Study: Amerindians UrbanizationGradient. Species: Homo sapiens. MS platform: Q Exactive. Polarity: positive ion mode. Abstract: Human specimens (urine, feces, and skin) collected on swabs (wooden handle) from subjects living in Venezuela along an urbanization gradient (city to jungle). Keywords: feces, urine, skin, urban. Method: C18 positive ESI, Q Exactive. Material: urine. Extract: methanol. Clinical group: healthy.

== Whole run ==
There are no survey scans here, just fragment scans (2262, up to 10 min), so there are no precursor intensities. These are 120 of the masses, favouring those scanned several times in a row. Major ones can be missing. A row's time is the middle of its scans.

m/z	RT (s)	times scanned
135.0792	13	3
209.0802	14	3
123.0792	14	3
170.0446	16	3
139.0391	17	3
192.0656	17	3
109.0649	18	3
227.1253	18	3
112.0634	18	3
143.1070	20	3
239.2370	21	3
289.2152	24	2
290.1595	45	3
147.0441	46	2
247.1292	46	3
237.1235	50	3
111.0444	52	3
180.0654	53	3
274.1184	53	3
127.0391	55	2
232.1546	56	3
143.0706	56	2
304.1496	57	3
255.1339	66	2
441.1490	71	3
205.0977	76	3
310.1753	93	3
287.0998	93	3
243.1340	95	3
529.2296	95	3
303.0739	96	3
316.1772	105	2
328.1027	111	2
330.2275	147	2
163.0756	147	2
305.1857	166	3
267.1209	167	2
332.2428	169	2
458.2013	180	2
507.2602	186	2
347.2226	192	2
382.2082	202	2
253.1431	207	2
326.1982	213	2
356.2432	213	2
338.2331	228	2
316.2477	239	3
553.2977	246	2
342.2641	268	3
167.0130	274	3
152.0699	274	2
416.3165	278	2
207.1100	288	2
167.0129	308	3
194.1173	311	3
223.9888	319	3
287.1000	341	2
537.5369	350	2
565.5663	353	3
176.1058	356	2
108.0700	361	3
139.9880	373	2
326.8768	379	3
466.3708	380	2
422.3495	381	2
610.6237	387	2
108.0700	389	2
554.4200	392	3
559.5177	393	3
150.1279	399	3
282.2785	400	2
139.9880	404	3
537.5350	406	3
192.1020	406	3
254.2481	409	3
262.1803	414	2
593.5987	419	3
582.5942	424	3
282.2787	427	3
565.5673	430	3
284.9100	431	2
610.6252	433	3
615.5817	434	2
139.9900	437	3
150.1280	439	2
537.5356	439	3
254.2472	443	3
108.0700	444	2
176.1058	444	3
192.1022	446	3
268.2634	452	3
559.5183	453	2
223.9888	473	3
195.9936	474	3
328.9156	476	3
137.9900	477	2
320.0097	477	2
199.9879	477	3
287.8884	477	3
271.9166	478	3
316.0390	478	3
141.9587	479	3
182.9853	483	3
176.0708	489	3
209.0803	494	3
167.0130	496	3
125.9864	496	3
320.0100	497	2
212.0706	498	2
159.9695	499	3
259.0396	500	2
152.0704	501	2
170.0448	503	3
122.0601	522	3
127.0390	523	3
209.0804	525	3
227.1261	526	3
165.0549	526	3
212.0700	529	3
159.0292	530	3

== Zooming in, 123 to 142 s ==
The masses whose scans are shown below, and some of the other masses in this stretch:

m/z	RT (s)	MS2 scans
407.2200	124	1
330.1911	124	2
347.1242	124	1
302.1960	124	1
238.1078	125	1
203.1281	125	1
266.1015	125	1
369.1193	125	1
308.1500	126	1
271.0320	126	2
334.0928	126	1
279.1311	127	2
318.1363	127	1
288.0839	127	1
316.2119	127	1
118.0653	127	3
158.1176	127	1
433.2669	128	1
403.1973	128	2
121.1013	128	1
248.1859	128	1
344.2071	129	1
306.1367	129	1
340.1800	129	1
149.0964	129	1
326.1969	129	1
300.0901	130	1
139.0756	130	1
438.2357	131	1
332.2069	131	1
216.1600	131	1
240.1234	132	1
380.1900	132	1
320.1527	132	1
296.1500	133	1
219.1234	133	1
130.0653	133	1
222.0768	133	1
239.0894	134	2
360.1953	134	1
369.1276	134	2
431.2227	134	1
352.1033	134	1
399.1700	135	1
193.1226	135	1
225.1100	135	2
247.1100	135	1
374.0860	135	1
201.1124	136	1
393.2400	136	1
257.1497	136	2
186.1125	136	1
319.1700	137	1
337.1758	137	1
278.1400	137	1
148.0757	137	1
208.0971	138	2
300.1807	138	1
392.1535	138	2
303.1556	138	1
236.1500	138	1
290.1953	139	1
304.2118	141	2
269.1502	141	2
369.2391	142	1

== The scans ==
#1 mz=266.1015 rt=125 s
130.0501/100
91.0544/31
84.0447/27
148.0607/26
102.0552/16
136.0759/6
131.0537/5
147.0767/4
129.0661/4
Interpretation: Putatively N-Phenylacetylglutamic acid (C13H15NO5, [M+H]+): O=C(O)CCC(NC(=O)Cc1ccccc1)C(=O)O No standard was run, so an isomer is possible.
Assigned peaks:
- m/z 84.0447 C4H6NO+
- m/z 91.0544 C7H7+ benzyl/tropylium
- m/z 102.0552 C4H8NO2+
- m/z 130.0501 C5H8NO3+
- m/z 148.0607 C5H10NO4+ from *NC(CCC(=O)O)C(=O)O

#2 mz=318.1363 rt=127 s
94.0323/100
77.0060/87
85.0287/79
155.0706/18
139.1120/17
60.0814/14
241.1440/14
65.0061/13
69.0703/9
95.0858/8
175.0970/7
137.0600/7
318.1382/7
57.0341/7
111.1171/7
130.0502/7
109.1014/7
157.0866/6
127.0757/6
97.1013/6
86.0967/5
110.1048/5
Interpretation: Tentative formulas, best first: C14H24NO5S+ 0.58. If right, neutral C14H23NO5S, [M+H]+. Assuming C14H24NO5S+: assigned product ions: 241.1440 C13H21O4+, 175.0970 C8H15O4+, 157.0866 C8H13O3+, 155.0706 C8H11O3+, 139.1120 C9H15O+, 137.0600 C8H9O2+, 130.0502 C5H8NO3+, 127.0757 C7H11O2+, 111.1171 C8H15+, 109.1014 C8H13+, 97.1013 C7H13+, 95.0858 C7H11+, 94.0323 C2H8NOS+, 86.0967 C5H12N+, 85.0287 C4H5O2+, 77.0060 C2H5OS+, 69.0703 C5H9+, 65.0061 CH5OS+, 60.0814 C3H10N+, 57.0341 C3H5O+.

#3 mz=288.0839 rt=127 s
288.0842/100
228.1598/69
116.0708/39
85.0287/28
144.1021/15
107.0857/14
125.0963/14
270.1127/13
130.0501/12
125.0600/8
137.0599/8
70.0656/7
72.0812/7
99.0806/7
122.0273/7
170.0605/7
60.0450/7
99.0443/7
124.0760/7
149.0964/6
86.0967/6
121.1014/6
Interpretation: Elutes with scan 1, and together they fit one molecule, C13H15NO5, as [M+H]+ there and [M+Na]+ here. Going by this scan only: By mass alone: 149.0964 C10H13O+, 144.1021 C7H14NO2+, 130.0501 C5H8NO3+, 125.0963 C8H13O+, 125.0600 C7H9O2+, 124.0760 C7H10NO+, 121.1014 C9H13+, 116.0708 C5H10NO2+, 107.0857 C8H11+, 99.0806 C6H11O+, 99.0443 C5H7O2+, 86.0967 C5H12N+, 85.0287 C4H5O2+, 72.0812 C4H10N+, 70.0656 C4H8N+, 60.0450 C2H6NO+.

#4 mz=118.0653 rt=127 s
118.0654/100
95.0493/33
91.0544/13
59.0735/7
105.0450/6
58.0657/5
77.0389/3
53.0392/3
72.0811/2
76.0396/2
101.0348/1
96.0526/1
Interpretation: Composition C8H8N+; not identified further. Possibly formed in the source.

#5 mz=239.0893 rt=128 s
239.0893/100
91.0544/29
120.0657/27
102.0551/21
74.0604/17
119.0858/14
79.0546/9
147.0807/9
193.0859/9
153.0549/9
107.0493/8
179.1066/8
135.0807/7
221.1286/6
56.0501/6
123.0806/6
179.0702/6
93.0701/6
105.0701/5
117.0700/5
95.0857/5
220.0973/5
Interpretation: Likely formula C10H16O5 ([M+Na]+, ion C10H16NaO5+). Another ion of the same compound would help confirm this.
Assigned peaks:
- m/z 79.0546 C6H7+
- m/z 91.0544 C7H7+
- m/z 93.0701 C7H9+
- m/z 95.0857 C7H11+
- m/z 105.0701 C8H9+
- m/z 107.0493 C7H7O+
- m/z 117.0700 C9H9+
- m/z 119.0858 C9H11+
- m/z 123.0806 C8H11O+
- m/z 135.0807 C9H11O+
- m/z 147.0807 C10H11O+
- m/z 153.0549 C8H9O3+
- m/z 179.0702 C10H11O3+
- m/z 239.0893 C10H16NaO5+ precursor

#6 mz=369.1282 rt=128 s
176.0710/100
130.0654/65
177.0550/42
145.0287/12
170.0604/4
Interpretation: Likely formula C16H17NO8 ([M+NH4]+, ion C16H21N2O8+).
Ranked candidates for C16H17NO8 [M+NH4]+:
- Indolylacetylglucuronide, O=C(Cc1c[nH]c2ccccc12)OC1OC(C(=O)O)C(O)C(O)C1O (0.13)
- O=C(O)Cc1cn(C2OC(C(=O)O)C(O)C(O)C2O)c2ccccc12 (in silico) (0.04)
- none of these (0.83)
Assigned peaks:
- m/z 130.0654 C9H8N+
- m/z 145.0287 C9H5O2+
- m/z 170.0604 C11H8NO+
- m/z 176.0710 C10H10NO2+
- m/z 177.0550 C10H9O3+

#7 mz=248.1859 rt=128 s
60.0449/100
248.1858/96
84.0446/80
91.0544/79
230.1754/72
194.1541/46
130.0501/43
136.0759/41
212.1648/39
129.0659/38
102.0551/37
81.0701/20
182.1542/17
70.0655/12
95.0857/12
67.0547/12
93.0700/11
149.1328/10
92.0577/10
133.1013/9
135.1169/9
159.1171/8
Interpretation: A weak lead: SPB 12:1;O4, C12H25NO4, [M+H]+.
Assigned peaks:
- m/z 60.0449 C2H6NO+
- m/z 67.0547 C5H7+
- m/z 70.0655 C4H8N+
- m/z 81.0701 C6H9+
- m/z 84.0446 C4H6NO+
- m/z 91.0544 C7H7+
- m/z 93.0700 C7H9+
- m/z 95.0857 C7H11+
- m/z 102.0551 C4H8NO2+
- m/z 130.0501 C5H8NO3+
- m/z 133.1013 C10H13+
- m/z 135.1169 C10H15+
- m/z 136.0759 C8H10NO+
- m/z 149.1328 C11H17+
- m/z 159.1171 C12H15+
- m/z 182.1542 C11H20NO+
- m/z 194.1541 C12H20NO+ (loss of 3 H2O)
- m/z 212.1648 C12H22NO2+ (loss of 2 H2O)
- m/z 230.1754 C12H24NO3+ (loss of H2O)
- m/z 248.1858 C12H26NO4+ precursor

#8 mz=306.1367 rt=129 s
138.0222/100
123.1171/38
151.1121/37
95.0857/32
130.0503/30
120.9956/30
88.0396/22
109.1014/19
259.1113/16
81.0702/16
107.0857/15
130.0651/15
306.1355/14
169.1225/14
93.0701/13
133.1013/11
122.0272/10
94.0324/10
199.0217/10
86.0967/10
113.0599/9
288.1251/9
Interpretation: Best ion formula, uncertain: C13H24NO5S+. A better scan would help confirm this.
Assigned peaks:
- m/z 81.0702 C6H9+
- m/z 86.0967 C5H12N+
- m/z 88.0396 C3H6NO2+
- m/z 93.0701 C7H9+
- m/z 94.0324 C2H8NOS+
- m/z 95.0857 C7H11+
- m/z 107.0857 C8H11+
- m/z 109.1014 C8H13+
- m/z 113.0599 C6H9O2+
- m/z 120.9956 C3H5O3S+
- m/z 122.0272 C3H8NO2S+
- m/z 123.1171 C9H15+
- m/z 130.0503 C5H8NO3+
- m/z 130.0651 C9H8N+
- m/z 133.1013 C10H13+
- m/z 138.0222 C3H8NO3S+
- m/z 151.1121 C10H15O+
- m/z 169.1225 C10H17O2+
- m/z 306.1355 C13H24NO5S+ precursor

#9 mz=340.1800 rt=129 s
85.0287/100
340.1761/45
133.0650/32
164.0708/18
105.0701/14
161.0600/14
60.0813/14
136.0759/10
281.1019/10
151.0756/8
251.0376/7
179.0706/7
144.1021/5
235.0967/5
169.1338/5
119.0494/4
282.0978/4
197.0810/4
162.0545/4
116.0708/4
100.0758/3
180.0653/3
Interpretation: By mass alone: 144.1021 C7H14NO2+, 136.0759 C8H10NO+, 105.0701 C8H9+, 85.0287 C4H5O2+, 60.0813 C3H10N+. Often a marker: 85.0287 (the acylcarnitine marker); isomers are possible.

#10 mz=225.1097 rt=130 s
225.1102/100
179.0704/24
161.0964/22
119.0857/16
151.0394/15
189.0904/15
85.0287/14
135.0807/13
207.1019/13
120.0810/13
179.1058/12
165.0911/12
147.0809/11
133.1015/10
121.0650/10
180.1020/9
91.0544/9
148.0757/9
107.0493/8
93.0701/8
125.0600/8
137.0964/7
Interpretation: By mass alone: 120.0810 C8H10N+, 85.0287 C4H5O2+. Often a marker: 120.0810 (phenylalanine immonium); isomers are possible.

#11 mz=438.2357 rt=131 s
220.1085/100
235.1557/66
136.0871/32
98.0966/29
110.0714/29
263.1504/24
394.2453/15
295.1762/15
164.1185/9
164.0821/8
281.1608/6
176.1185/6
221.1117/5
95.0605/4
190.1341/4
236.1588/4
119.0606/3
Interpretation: Neutral losses: CO2 to 394.2453, C8H13NO5 to 235.1557. By mass alone: 164.1185 C9H14N3+, 136.0871 C7H10N3+, 110.0714 C5H8N3+, 98.0966 C6H12N+. Often a marker: 110.0714 (histidine immonium); isomers are possible. Tentative formulas, best first: C20H32N5O6+ 0.13.

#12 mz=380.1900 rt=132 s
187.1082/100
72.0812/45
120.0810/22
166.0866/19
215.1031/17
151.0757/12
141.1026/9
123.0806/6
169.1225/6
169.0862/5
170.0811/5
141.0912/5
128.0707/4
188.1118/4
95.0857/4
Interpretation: By mass alone: 141.1026 C7H13N2O+, 123.0806 C8H11O+, 120.0810 C8H10N+, 72.0812 C4H10N+. Often a marker: 120.0810 (phenylalanine immonium); isomers are possible.

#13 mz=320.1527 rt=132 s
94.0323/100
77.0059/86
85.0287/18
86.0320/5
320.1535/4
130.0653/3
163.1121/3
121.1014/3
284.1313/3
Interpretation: Likely formula C14H25NO5S ([M+H]+, ion C14H26NO5S+). A better scan would help confirm this.
Ranked candidates for C14H25NO5S [M+H]+:
- CCCCCC(=O)CC(NC(CCSC)C(=O)O)C(=O)O (in silico) (0.12)
- none of these (0.88)
Assigned peaks:
- m/z 77.0059 C2H5OS+
- m/z 85.0287 C4H5O2+
- m/z 94.0323 C2H8NOS+
- m/z 320.1535 C14H26NO5S+ precursor

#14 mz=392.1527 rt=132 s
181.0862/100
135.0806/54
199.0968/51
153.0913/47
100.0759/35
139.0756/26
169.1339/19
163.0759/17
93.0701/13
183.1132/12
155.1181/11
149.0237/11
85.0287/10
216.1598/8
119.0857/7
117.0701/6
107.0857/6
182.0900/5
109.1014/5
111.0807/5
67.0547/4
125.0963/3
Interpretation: By mass alone: 169.1339 C9H17N2O+, 155.1181 C8H15N2O+, 135.0806 C9H11O+, 119.0857 C9H11+, 117.0701 C9H9+, 107.0857 C8H11+, 100.0759 C5H10NO+, 93.0701 C7H9+, 85.0287 C4H5O2+.

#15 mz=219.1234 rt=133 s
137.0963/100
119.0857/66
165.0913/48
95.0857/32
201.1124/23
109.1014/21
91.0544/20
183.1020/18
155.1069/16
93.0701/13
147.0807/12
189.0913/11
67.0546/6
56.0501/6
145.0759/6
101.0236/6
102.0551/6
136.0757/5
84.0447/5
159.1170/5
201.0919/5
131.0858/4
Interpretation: [M+H]+ of C10H18O5; a weak lead is 4-hydroxydecanedioic acid, O=C(O)CCCCCC(O)CCC(=O)O or something close to it.
Assigned peaks:
- m/z 67.0546 C5H7+
- m/z 91.0544 C7H7+
- m/z 93.0701 C7H9+
- m/z 95.0857 C7H11+
- m/z 101.0236 C4H5O3+
- m/z 109.1014 C8H13+
- m/z 119.0857 C9H11+
- m/z 137.0963 C9H13O+
- m/z 147.0807 C10H11O+
- m/z 155.1069 C9H15O2+ (loss of CH2O2 + H2O)
- m/z 165.0913 C10H13O2+ (loss of 3 H2O)
- m/z 183.1020 C10H15O3+ (loss of 2 H2O)
- m/z 201.1124 C10H17O4+ (loss of H2O)

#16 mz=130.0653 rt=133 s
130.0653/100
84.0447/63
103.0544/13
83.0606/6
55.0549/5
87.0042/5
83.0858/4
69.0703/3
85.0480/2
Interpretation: Best ion formula, uncertain: C9H8N+. Possibly formed in the source.

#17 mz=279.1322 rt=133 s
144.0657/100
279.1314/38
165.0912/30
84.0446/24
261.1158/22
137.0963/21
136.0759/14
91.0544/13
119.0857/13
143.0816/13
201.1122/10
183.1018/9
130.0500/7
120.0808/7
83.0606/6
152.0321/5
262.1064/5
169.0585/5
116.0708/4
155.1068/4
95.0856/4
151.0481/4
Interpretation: Likely formula C12H20N2O4 ([M+Na]+, ion C12H20N2NaO4+). Likely class: Carboxylic acids and derivatives. A better scan would help confirm this.
Assigned peaks:
- m/z 83.0606 C4H7N2+
- m/z 84.0446 C4H6NO+
- m/z 91.0544 C7H7+
- m/z 95.0856 C7H11+
- m/z 116.0708 C5H10NO2+
- m/z 119.0857 C9H11+
- m/z 120.0808 C8H10N+
- m/z 130.0500 C5H8NO3+
- m/z 136.0759 C8H10NO+
- m/z 137.0963 C9H13O+
- m/z 143.0816 C6H11N2O2+
- m/z 144.0657 C6H10NO3+
- m/z 151.0481 C5H8N2NaO2+
- m/z 152.0321 C5H7NNaO3+
- m/z 155.1068 C9H15O2+
- m/z 165.0912 C10H13O2+
- m/z 169.0585 C5H10N2NaO3+
- m/z 183.1018 C10H15O3+ (loss of C2H5N2NaO)
- m/z 201.1122 C10H17O4+ (loss of C2H3N2Na)
- m/z 262.1064 C12H17NNaO4+ (loss of NH3)
- m/z 279.1314 C12H20N2NaO4+ precursor

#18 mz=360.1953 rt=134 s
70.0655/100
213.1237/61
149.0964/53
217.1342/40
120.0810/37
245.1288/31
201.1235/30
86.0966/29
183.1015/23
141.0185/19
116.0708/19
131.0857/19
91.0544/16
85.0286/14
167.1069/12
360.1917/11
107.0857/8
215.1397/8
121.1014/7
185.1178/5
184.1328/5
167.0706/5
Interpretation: Best ion formula, uncertain: C16H30N3O4S+. This spectrum alone may not be enough to confirm it.
Ranked candidates for C16H29N3O4S [M+H]+:
- Met-Ile-Pro, CCC(C)C(NC(=O)C(N)CCSC)C(=O)N1CCCC1C(=O)O (0.14)
- none of these (0.86)
Assigned peaks:
- m/z 70.0655 C4H8N+
- m/z 85.0286 C4H5O2+
- m/z 86.0966 C5H12N+
- m/z 91.0544 C7H7+
- m/z 107.0857 C8H11+
- m/z 116.0708 C5H10NO2+
- m/z 120.0810 C8H10N+
- m/z 121.1014 C9H13+
- m/z 131.0857 C10H11+
- m/z 141.0185 C6H5O4+
- m/z 149.0964 C10H13O+
- m/z 167.0706 C9H11O3+
- m/z 167.1069 C10H15O2+
- m/z 183.1015 C10H15O3+
- m/z 184.1328 C10H18NO2+
- m/z 185.1178 C10H17O3+
- m/z 201.1235 C9H17N2O3+
- m/z 213.1237 C10H17N2O3+
- m/z 215.1397 C10H19N2O3+
- m/z 217.1342 C13H17N2O+
- m/z 245.1288 C14H17N2O2+
- m/z 360.1917 C16H30N3O4S+ precursor

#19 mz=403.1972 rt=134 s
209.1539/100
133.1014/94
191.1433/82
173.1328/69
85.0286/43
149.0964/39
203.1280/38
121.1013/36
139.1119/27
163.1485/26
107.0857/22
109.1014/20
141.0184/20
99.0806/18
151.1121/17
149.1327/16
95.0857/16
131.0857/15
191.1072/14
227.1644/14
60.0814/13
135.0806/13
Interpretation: Likely formula C19H30O9 ([M+H]+, ion C19H31O9+).
Assigned peaks:
- m/z 85.0286 C4H5O2+
- m/z 95.0857 C7H11+
- m/z 99.0806 C6H11O+
- m/z 107.0857 C8H11+
- m/z 109.1014 C8H13+
- m/z 121.1013 C9H13+
- m/z 131.0857 C10H11+
- m/z 133.1014 C10H13+
- m/z 135.0806 C9H11O+
- m/z 139.1119 C9H15O+
- m/z 141.0184 C6H5O4+
- m/z 149.0964 C10H13O+
- m/z 149.1327 C11H17+
- m/z 151.1121 C10H15O+
- m/z 163.1485 C12H19+
- m/z 173.1328 C13H17+
- m/z 191.1072 C12H15O2+
- m/z 191.1433 C13H19O+
- m/z 203.1280 C10H19O4+
- m/z 209.1539 C13H21O2+
- m/z 227.1644 C13H23O3+

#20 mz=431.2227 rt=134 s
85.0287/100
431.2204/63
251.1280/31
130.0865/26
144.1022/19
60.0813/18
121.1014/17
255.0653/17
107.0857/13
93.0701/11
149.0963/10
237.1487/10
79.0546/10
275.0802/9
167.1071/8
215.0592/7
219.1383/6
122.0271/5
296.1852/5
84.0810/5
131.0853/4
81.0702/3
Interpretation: Best ion formula, uncertain: C20H35N2O6S+.
Assigned peaks:
- m/z 60.0813 C3H10N+
- m/z 79.0546 C6H7+
- m/z 84.0810 C5H10N+
- m/z 85.0287 C4H5O2+
- m/z 93.0701 C7H9+
- m/z 107.0857 C8H11+
- m/z 121.1014 C9H13+
- m/z 122.0271 C3H8NO2S+
- m/z 130.0865 C6H12NO2+
- m/z 144.1022 C7H14NO2+
- m/z 149.0963 C10H13O+
- m/z 167.1071 C10H15O2+
- m/z 215.0592 C6H15O6S+
- m/z 219.1383 C14H19O2+
- m/z 237.1487 C14H21O3+
- m/z 251.1280 C14H19O4+
- m/z 255.0653 C7H15N2O6S+
- m/z 296.1852 C16H26NO4+
- m/z 431.2204 C20H35N2O6S+ precursor

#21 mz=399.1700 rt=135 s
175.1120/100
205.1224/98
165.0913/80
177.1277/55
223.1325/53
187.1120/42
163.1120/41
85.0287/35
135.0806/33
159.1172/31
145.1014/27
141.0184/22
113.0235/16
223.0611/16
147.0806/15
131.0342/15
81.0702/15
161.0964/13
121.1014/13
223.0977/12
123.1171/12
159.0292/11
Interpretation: By mass alone: 163.1120 C11H15O+, 159.1172 C12H15+, 145.1014 C11H13+, 135.0806 C9H11O+, 123.1171 C9H15+, 121.1014 C9H13+, 113.0235 C5H5O3+, 85.0287 C4H5O2+, 81.0702 C6H9+. Tentative formulas, best first: C17H27N4O5S+ 0.24.

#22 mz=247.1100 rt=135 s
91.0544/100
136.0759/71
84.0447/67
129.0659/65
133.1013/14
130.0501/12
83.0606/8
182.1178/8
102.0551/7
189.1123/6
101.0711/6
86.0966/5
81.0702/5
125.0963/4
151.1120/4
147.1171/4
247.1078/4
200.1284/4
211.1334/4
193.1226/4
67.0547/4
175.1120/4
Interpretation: Likely formula C13H14N2O3 ([M+H]+, ion C13H15N2O3+).
Assigned peaks:
- m/z 81.0702 C6H9+
- m/z 83.0606 C4H7N2+
- m/z 84.0447 C4H6NO+
- m/z 91.0544 C7H7+
- m/z 101.0711 C4H9N2O+
- m/z 102.0551 C4H8NO2+
- m/z 129.0659 C5H9N2O2+
- m/z 130.0501 C5H8NO3+
- m/z 133.1013 C10H13+
- m/z 136.0759 C8H10NO+
- m/z 147.1171 C11H15+ (loss of C2N2O3)
- m/z 151.1120 C10H15O+ (loss of C3N2O2)
- m/z 247.1078 C13H15N2O3+ precursor

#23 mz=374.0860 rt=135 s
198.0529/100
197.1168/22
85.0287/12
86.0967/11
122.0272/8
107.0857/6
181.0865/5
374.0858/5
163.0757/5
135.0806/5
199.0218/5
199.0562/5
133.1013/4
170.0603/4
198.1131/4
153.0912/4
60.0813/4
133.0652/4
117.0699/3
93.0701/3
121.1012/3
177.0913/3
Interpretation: Neutral losses: C6H8O6 to 198.0529. By mass alone: 107.0857 C8H11+, 86.0967 C5H12N+, 85.0287 C4H5O2+.

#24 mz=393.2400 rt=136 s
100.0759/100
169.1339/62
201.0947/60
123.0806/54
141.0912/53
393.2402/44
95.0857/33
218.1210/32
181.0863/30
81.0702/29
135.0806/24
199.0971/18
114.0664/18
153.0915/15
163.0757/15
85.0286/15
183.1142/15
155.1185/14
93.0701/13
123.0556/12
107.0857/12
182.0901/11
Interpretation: By mass alone: 169.1339 C9H17N2O+, 155.1185 C8H15N2O+, 141.0912 C8H13O2+, 135.0806 C9H11O+, 123.0806 C8H11O+, 123.0556 C6H7N2O+, 114.0664 C4H8N3O+, 107.0857 C8H11+, 100.0759 C5H10NO+, 95.0857 C7H11+, 93.0701 C7H9+, 85.0286 C4H5O2+, 81.0702 C6H9+.

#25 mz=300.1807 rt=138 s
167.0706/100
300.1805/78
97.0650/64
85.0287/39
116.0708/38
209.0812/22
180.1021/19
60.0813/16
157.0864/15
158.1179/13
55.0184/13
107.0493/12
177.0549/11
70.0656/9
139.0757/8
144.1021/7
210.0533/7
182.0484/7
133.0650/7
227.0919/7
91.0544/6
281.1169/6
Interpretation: Best ion formula, uncertain: C15H26NO5+.
Assigned peaks:
- m/z 55.0184 C3H3O+
- m/z 60.0813 C3H10N+
- m/z 70.0656 C4H8N+
- m/z 85.0287 C4H5O2+
- m/z 91.0544 C7H7+
- m/z 97.0650 C6H9O+
- m/z 107.0493 C7H7O+
- m/z 116.0708 C5H10NO2+
- m/z 133.0650 C9H9O+
- m/z 139.0757 C8H11O2+
- m/z 144.1021 C7H14NO2+
- m/z 157.0864 C8H13O3+
- m/z 158.1179 C8H16NO2+
- m/z 167.0706 C9H11O3+
- m/z 180.1021 C10H14NO2+
- m/z 227.0919 C11H15O5+ (loss of C4H11N)
- m/z 300.1805 C15H26NO5+ precursor

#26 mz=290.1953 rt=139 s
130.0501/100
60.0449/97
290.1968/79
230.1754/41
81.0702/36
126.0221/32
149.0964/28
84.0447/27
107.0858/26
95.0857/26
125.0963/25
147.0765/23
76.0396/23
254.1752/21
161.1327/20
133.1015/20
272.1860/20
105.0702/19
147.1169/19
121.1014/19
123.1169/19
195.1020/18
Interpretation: Composition C14H28NO5+; not identified further. A better scan would help confirm this.
Assigned peaks:
- m/z 60.0449 C2H6NO+
- m/z 76.0396 C2H6NO2+
- m/z 81.0702 C6H9+
- m/z 84.0447 C4H6NO+
- m/z 95.0857 C7H11+
- m/z 105.0702 C8H9+
- m/z 107.0858 C8H11+
- m/z 121.1014 C9H13+
- m/z 123.1169 C9H15+
- m/z 125.0963 C8H13O+
- m/z 130.0501 C5H8NO3+
- m/z 133.1015 C10H13+
- m/z 147.1169 C11H15+
- m/z 149.0964 C10H13O+
- m/z 161.1327 C12H17+
- m/z 195.1020 C11H15O3+
- m/z 230.1754 C12H24NO3+ (loss of C2H4O2)
- m/z 254.1752 C14H24NO3+ (loss of 2 H2O)
- m/z 272.1860 C14H26NO4+ (loss of H2O)
- m/z 290.1968 C14H28NO5+ precursor

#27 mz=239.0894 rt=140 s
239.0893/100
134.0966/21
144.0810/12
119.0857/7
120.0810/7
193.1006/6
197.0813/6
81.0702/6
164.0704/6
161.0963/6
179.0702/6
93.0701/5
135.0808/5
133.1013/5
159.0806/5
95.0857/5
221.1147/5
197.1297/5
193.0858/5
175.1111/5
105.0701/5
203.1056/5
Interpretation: By mass alone: 144.0810 C10H10N+, 134.0966 C9H12N+, 120.0810 C8H10N+, 95.0857 C7H11+, 93.0701 C7H9+, 81.0702 C6H9+. Often a marker: 120.0810 (phenylalanine immonium); isomers are possible.

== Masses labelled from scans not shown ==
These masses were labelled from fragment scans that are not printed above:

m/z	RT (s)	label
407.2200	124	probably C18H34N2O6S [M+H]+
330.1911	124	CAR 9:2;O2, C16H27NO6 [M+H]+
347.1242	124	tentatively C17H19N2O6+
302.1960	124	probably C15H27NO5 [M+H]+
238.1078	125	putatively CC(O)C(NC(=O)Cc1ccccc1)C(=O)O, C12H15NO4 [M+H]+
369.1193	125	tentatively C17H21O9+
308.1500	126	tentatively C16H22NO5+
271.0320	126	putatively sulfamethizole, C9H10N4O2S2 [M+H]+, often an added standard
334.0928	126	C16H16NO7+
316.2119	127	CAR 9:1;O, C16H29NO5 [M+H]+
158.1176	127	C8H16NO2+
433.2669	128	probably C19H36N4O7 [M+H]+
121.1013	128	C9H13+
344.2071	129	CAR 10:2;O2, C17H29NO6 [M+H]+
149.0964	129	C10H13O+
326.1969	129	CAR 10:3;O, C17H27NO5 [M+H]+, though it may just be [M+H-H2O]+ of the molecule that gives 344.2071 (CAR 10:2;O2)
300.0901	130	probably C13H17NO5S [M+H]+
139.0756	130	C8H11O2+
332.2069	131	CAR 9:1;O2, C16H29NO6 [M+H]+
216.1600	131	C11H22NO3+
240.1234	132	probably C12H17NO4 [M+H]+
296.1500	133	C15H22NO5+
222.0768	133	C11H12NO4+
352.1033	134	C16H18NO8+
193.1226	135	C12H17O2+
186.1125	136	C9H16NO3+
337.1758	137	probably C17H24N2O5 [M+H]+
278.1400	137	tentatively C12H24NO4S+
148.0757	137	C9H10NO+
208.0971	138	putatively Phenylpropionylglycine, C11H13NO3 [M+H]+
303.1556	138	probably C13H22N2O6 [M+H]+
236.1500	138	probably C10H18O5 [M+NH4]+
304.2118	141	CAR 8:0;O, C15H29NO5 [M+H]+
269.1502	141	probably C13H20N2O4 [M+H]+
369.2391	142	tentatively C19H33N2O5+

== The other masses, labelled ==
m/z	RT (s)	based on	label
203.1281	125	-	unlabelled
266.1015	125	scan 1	putatively N-Phenylacetylglutamic acid, C13H15NO5 [M+H]+
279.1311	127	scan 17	probably C12H20N2O4 [M+Na]+
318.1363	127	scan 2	unlabelled
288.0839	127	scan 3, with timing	probably [M+Na]+ of the molecule that gives 266.1015 (putatively N-Phenylacetylglutamic acid)
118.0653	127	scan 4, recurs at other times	probably C8H8N+ (perhaps background, or a peak's tail)
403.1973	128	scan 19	probably C19H30O9 [M+H]+
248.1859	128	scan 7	tentatively SPB 12:1;O4, C12H25NO4 [M+H]+
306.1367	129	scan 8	tentatively C13H24NO5S+
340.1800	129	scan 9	unlabelled
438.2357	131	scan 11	unlabelled
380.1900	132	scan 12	unlabelled
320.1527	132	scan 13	probably C14H25NO5S [M+H]+
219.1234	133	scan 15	tentatively 4-hydroxydecanedioic acid or an isomer, C10H18O5 [M+H]+
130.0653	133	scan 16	tentatively C9H8N+
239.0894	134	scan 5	probably C10H16O5 [M+Na]+
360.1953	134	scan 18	tentatively C16H30N3O4S+
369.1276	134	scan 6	probably C16H17NO8 [M+NH4]+
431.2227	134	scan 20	tentatively C20H35N2O6S+
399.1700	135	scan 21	unlabelled
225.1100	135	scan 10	unlabelled
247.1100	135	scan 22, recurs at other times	probably C13H14N2O3 [M+H]+ (perhaps background, or a peak's tail)
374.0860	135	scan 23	unlabelled
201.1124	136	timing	probably [M+H-H2O]+ of the molecule that gives 219.1234 (tentatively 4-hydroxydecanedioic acid or an isomer)
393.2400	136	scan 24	unlabelled
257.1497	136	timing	probably [M+NH4]+ of the molecule that gives 240.1234 (C12H17NO4)
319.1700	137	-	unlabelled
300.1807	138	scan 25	tentatively C15H26NO5+
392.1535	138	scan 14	unlabelled
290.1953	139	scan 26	probably C14H28NO5+

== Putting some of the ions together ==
- At 125 s, 2 masses probably come from one molecule, putatively N-Phenylacetylglutamic acid (C13H15NO5): 266.1015 [M+H]+ and 288.0839 [M+Na]+.
- At 132 s, 2 masses probably come from one molecule, C12H17NO4: 240.1234 [M+H]+ and 257.1497 [M+NH4]+.
- At 133 s, 2 masses probably come from one molecule, tentatively 4-hydroxydecanedioic acid or an isomer (C10H18O5): 219.1234 [M+H]+ and 201.1124 [M+H-H2O]+.